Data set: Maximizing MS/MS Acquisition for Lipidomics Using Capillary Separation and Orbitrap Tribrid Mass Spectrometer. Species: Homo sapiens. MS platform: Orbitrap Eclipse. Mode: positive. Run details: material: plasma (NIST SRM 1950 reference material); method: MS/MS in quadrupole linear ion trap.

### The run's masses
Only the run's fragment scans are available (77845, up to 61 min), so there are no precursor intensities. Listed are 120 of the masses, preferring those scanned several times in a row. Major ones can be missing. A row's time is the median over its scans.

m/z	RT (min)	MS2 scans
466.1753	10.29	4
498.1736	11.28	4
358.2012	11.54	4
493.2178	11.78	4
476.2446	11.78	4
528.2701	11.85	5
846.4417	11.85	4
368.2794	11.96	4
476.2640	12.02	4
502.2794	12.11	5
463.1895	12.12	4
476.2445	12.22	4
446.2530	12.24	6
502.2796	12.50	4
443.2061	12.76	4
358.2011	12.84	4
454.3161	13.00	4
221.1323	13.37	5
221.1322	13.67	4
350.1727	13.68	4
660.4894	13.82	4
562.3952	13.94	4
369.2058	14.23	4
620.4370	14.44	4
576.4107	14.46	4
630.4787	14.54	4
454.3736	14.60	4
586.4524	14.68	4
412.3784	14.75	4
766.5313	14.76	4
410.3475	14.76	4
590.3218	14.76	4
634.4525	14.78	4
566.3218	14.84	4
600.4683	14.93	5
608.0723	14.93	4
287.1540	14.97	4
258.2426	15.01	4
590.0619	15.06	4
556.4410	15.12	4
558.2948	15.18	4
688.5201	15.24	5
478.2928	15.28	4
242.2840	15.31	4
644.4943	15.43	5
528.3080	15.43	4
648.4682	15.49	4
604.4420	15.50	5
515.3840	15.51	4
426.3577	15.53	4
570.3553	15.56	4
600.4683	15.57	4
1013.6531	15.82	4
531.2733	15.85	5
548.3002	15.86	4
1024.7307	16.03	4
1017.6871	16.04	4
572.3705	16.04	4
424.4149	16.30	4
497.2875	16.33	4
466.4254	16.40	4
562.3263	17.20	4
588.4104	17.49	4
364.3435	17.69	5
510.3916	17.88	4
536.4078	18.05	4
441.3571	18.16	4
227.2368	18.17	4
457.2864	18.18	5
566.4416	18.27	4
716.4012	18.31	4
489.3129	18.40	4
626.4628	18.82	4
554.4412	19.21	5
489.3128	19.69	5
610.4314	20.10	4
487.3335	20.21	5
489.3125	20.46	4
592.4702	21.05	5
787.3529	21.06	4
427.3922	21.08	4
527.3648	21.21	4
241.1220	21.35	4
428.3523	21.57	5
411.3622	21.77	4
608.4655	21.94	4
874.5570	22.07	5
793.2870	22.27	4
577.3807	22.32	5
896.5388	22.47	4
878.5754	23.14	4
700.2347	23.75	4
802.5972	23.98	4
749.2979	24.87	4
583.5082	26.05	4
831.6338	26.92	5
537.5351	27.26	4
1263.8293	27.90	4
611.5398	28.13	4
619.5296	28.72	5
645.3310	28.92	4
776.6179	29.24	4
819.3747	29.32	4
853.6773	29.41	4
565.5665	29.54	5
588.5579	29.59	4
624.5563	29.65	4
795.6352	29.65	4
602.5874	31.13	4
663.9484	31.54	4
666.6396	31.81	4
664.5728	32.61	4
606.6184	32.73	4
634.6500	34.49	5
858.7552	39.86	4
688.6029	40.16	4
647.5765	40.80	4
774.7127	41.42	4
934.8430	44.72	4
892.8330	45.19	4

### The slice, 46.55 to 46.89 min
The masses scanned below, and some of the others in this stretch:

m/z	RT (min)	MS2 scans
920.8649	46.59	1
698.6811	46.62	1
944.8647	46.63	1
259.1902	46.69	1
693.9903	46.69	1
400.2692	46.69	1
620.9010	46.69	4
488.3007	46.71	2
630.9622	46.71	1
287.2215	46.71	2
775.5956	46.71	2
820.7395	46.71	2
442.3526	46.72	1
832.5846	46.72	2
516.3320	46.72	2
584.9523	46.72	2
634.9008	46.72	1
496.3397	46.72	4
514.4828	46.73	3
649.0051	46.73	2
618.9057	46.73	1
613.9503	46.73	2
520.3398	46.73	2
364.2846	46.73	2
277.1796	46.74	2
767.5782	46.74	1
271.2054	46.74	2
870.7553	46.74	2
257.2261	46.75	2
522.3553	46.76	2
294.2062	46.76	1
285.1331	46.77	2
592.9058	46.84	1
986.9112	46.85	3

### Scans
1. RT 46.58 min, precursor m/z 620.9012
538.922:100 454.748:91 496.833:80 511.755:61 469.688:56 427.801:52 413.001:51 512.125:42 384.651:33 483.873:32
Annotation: Reads as inorganic or metal-containing ion.

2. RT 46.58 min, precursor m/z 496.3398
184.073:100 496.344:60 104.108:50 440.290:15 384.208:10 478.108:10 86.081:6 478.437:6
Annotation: LPC 16:0, C24H50NO7P, [M+H]+; lysophosphatidylcholine by its class-specific fragments.
Annotated peaks: 496.344 C24H51NO7P+ (precursor) | 184.073 C5H15NO4P+

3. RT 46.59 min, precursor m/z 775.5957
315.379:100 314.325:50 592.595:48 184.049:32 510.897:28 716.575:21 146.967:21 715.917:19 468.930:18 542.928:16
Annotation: Best ion formula, uncertain: C42H84N2O8P+. Much of the strong signal is not assigned to this ion.

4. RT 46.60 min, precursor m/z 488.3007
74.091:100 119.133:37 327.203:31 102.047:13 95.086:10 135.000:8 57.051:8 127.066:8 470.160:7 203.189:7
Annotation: Best ion formula, uncertain: C28H42NO6+. Much of the strong signal is not assigned to this ion.

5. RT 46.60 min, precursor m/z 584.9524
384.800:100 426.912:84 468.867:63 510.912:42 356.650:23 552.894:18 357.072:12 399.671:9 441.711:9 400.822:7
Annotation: Reads as inorganic or metal-containing ion.

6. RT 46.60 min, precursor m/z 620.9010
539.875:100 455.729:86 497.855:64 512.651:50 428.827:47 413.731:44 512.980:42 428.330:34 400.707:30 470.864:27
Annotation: Reads as inorganic or metal-containing ion.

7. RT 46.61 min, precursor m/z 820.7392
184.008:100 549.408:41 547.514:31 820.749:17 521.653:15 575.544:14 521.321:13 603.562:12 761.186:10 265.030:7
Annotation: Best ion formula, uncertain: C51H98NO6+. A better scan would help confirm this. Much of the strong signal is not assigned to this ion.

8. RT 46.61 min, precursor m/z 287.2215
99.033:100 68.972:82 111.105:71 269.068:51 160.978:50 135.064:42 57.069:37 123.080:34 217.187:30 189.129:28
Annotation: Best ion formula, uncertain: C16H31O4+. Much of the strong signal is not assigned to this ion.

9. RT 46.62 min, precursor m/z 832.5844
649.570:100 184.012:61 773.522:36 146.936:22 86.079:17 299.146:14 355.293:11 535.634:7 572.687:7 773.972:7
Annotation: Likely the lipid PC 40:7 (C48H82NO8P, [M+H]+). A better scan would help confirm this.

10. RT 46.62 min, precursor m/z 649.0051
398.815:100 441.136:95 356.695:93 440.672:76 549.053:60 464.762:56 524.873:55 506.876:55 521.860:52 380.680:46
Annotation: Reads as inorganic or metal-containing ion.

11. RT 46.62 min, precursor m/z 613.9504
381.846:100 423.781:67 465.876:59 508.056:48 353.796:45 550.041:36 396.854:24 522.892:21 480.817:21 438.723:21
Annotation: Reads as inorganic or metal-containing ion.

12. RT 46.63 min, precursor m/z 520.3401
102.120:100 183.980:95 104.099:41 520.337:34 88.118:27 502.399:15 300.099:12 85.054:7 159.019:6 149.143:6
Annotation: Best ion formula, uncertain: C26H51NO7P+. A better scan would help confirm this. Much of the strong signal is not assigned to this ion.

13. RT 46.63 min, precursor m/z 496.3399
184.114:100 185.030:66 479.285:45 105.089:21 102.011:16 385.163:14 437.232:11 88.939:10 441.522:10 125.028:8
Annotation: Ion formula C24H51NO7P+; adduct and structure open. A better scan would help confirm this. Much of the strong signal is not assigned to this ion.

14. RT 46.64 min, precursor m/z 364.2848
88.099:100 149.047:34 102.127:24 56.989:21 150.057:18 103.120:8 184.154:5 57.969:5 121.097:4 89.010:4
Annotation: Best ion formula, uncertain: C22H38NO3+. Much of the strong signal is not assigned to this ion.

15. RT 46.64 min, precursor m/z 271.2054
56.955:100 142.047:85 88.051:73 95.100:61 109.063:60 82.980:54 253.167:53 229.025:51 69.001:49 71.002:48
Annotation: Formula: undetermined. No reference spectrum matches.

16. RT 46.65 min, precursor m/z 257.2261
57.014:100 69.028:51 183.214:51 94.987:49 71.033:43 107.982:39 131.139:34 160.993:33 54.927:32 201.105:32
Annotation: Formula: undetermined. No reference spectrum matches.

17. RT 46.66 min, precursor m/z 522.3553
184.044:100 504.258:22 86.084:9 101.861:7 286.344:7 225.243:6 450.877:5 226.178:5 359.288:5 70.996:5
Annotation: Best ion formula, uncertain: C26H53NO7P+.

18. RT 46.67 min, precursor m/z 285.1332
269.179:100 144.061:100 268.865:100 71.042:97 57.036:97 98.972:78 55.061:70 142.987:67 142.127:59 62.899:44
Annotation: Formula: undetermined. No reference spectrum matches.

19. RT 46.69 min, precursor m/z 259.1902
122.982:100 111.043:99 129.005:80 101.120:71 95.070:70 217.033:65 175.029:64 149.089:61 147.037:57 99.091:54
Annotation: Best ion formula, uncertain: C14H27O4+. Much of the strong signal is not assigned to this ion.

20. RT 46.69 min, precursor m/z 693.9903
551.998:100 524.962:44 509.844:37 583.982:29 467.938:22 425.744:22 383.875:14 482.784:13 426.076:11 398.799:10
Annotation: Reads as inorganic or metal-containing ion.

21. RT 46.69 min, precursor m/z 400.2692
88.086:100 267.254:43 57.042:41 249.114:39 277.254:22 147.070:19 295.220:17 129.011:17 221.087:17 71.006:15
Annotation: Best ion formula, uncertain: C21H38NO6+. Much of the strong signal is not assigned to this ion.

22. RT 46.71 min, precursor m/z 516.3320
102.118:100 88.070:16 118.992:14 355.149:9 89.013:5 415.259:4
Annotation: Best ion formula, uncertain: C30H46NO6+. A better scan would help confirm this. Much of the strong signal is not assigned to this ion.

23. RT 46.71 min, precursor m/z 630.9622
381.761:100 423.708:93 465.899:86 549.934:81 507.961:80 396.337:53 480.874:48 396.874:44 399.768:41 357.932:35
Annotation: Reads as inorganic or metal-containing ion.

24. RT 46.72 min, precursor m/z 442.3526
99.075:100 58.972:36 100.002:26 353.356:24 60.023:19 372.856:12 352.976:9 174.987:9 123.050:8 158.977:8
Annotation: Best ion formula, uncertain: C25H48NO5+. Much of the strong signal is not assigned to this ion.

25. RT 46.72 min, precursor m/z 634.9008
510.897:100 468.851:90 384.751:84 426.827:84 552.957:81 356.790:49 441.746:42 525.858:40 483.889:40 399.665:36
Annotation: Reads as inorganic or metal-containing ion.

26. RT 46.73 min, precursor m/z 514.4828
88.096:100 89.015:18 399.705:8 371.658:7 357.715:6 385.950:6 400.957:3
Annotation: Best ion formula, uncertain: C31H64NO4+. A better scan would help confirm this. Much of the strong signal is not assigned to this ion.

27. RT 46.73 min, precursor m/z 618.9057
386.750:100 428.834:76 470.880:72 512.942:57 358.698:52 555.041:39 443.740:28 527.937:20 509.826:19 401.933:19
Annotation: Reads as inorganic or metal-containing ion.

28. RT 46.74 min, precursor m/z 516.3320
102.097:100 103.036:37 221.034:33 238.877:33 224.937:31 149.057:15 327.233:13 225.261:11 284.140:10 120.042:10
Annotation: Best ion formula, uncertain: C30H46NO6+. A better scan would help confirm this. Much of the strong signal is not assigned to this ion.

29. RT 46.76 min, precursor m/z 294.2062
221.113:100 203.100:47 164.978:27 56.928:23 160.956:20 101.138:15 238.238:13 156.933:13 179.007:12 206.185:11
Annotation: Best ion formula, uncertain: C17H28NO3+. Much of the strong signal is not assigned to this ion.

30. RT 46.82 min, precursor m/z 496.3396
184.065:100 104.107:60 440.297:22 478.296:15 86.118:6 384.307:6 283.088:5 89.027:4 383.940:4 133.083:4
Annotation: Ion formula C24H51NO7P+; adduct and structure open. Likely class: Glycerophospholipids.
Annotated peaks: 104.107 C5H14NO+

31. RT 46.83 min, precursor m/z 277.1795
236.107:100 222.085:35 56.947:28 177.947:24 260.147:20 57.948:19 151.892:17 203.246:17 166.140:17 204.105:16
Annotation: Best ion formula, uncertain: C17H25O3+. This ion alone may not settle the call. Much of the strong signal is not assigned to this ion.

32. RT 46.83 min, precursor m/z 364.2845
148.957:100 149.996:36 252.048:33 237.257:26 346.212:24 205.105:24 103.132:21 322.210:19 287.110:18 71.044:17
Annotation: Best ion formula, uncertain: C22H38NO3+. Much of the strong signal is not assigned to this ion.

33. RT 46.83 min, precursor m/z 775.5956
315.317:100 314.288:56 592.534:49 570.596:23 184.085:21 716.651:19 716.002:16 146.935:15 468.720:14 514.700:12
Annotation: Likely the lipid PC 34:2 (C42H80NO8P, [M+NH4]+).
Annotated peaks: 570.596 C40H76N+

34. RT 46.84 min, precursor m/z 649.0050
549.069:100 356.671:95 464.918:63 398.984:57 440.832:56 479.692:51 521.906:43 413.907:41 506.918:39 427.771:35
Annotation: Reads as inorganic or metal-containing ion.

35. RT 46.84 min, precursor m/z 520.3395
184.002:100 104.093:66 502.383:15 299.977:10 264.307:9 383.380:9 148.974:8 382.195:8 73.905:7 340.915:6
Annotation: Best ion formula, uncertain: C26H51NO7P+.

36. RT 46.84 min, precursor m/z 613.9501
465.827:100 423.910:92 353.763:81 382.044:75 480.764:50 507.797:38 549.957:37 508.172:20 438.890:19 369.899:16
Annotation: Reads as inorganic or metal-containing ion.

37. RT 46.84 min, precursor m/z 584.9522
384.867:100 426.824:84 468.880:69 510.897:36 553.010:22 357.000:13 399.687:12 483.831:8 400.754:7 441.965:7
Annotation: Reads as inorganic or metal-containing ion.

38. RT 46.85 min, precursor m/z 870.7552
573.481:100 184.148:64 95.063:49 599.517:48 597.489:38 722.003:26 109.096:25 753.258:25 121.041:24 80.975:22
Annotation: Best ion formula, uncertain: C55H100NO6+. Much of the strong signal is not assigned to this ion.

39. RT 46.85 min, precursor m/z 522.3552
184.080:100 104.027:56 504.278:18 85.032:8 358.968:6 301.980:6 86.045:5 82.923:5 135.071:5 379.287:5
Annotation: Best ion formula, uncertain: C26H53NO7P+. A better scan would help confirm this.

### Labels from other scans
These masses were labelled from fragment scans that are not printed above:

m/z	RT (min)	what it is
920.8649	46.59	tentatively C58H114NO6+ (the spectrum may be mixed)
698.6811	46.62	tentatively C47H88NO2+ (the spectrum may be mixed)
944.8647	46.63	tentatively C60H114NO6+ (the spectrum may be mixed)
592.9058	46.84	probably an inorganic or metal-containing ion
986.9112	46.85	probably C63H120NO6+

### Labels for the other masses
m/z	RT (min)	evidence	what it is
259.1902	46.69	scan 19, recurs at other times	tentatively C14H27O4+ (the spectrum may be mixed) (perhaps background, or a peak's tail)
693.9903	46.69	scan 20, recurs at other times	probably an inorganic or metal-containing ion (perhaps background, or a peak's tail)
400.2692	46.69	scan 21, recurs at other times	tentatively C21H38NO6+ (the spectrum may be mixed) (perhaps background, or a peak's tail)
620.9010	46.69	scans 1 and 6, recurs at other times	probably an inorganic or metal-containing ion (perhaps background, or a peak's tail)
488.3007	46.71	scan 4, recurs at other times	tentatively C28H42NO6+ (the spectrum may be mixed) (perhaps background, or a peak's tail)
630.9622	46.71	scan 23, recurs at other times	probably an inorganic or metal-containing ion (perhaps background, or a peak's tail)
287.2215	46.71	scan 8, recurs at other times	tentatively C16H31O4+ (the spectrum may be mixed) (perhaps background, or a peak's tail)
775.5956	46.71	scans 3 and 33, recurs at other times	likely PC 34:2, C42H80NO8P [M+NH4]+ (perhaps background, or a peak's tail)
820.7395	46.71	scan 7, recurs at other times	tentatively C51H98NO6+ (the spectrum may be mixed) (perhaps background, or a peak's tail)
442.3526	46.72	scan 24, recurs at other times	tentatively C25H48NO5+ (the spectrum may be mixed) (perhaps background, or a peak's tail)
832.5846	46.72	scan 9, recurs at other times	likely PC 40:7, C48H82NO8P [M+H]+ (perhaps background, or a peak's tail)
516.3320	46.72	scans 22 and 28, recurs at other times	tentatively C30H46NO6+ (the spectrum may be mixed) (perhaps background, or a peak's tail)
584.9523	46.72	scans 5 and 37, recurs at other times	probably an inorganic or metal-containing ion (perhaps background, or a peak's tail)
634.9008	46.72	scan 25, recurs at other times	probably an inorganic or metal-containing ion (perhaps background, or a peak's tail)
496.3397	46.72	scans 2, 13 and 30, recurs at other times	LPC 16:0, C24H50NO7P [M+H]+ (perhaps background, or a peak's tail)
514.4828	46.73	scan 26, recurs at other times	tentatively C31H64NO4+ (the spectrum may be mixed) (perhaps background, or a peak's tail)
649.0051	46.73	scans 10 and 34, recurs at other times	probably an inorganic or metal-containing ion (perhaps background, or a peak's tail)
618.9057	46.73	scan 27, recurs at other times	probably an inorganic or metal-containing ion (perhaps background, or a peak's tail)
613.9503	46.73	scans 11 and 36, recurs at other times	probably an inorganic or metal-containing ion (perhaps background, or a peak's tail)
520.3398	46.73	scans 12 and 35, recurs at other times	tentatively C26H51NO7P+ (the spectrum may be mixed) (perhaps background, or a peak's tail)
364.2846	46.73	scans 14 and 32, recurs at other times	tentatively C22H38NO3+ (the spectrum may be mixed) (perhaps background, or a peak's tail)
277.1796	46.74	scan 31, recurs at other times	tentatively C17H25O3+ (the spectrum may be mixed) (perhaps background, or a peak's tail)
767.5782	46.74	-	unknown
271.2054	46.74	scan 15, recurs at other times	unknown (perhaps background, or a peak's tail)
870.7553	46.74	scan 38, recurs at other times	tentatively C55H100NO6+ (the spectrum may be mixed) (perhaps background, or a peak's tail)
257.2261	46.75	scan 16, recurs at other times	unknown (perhaps background, or a peak's tail)
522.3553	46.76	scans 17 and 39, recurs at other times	tentatively C26H53NO7P+ (perhaps background, or a peak's tail)
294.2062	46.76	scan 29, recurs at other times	tentatively C17H28NO3+ (the spectrum may be mixed) (perhaps background, or a peak's tail)
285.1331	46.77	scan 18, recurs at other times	unknown (perhaps background, or a peak's tail)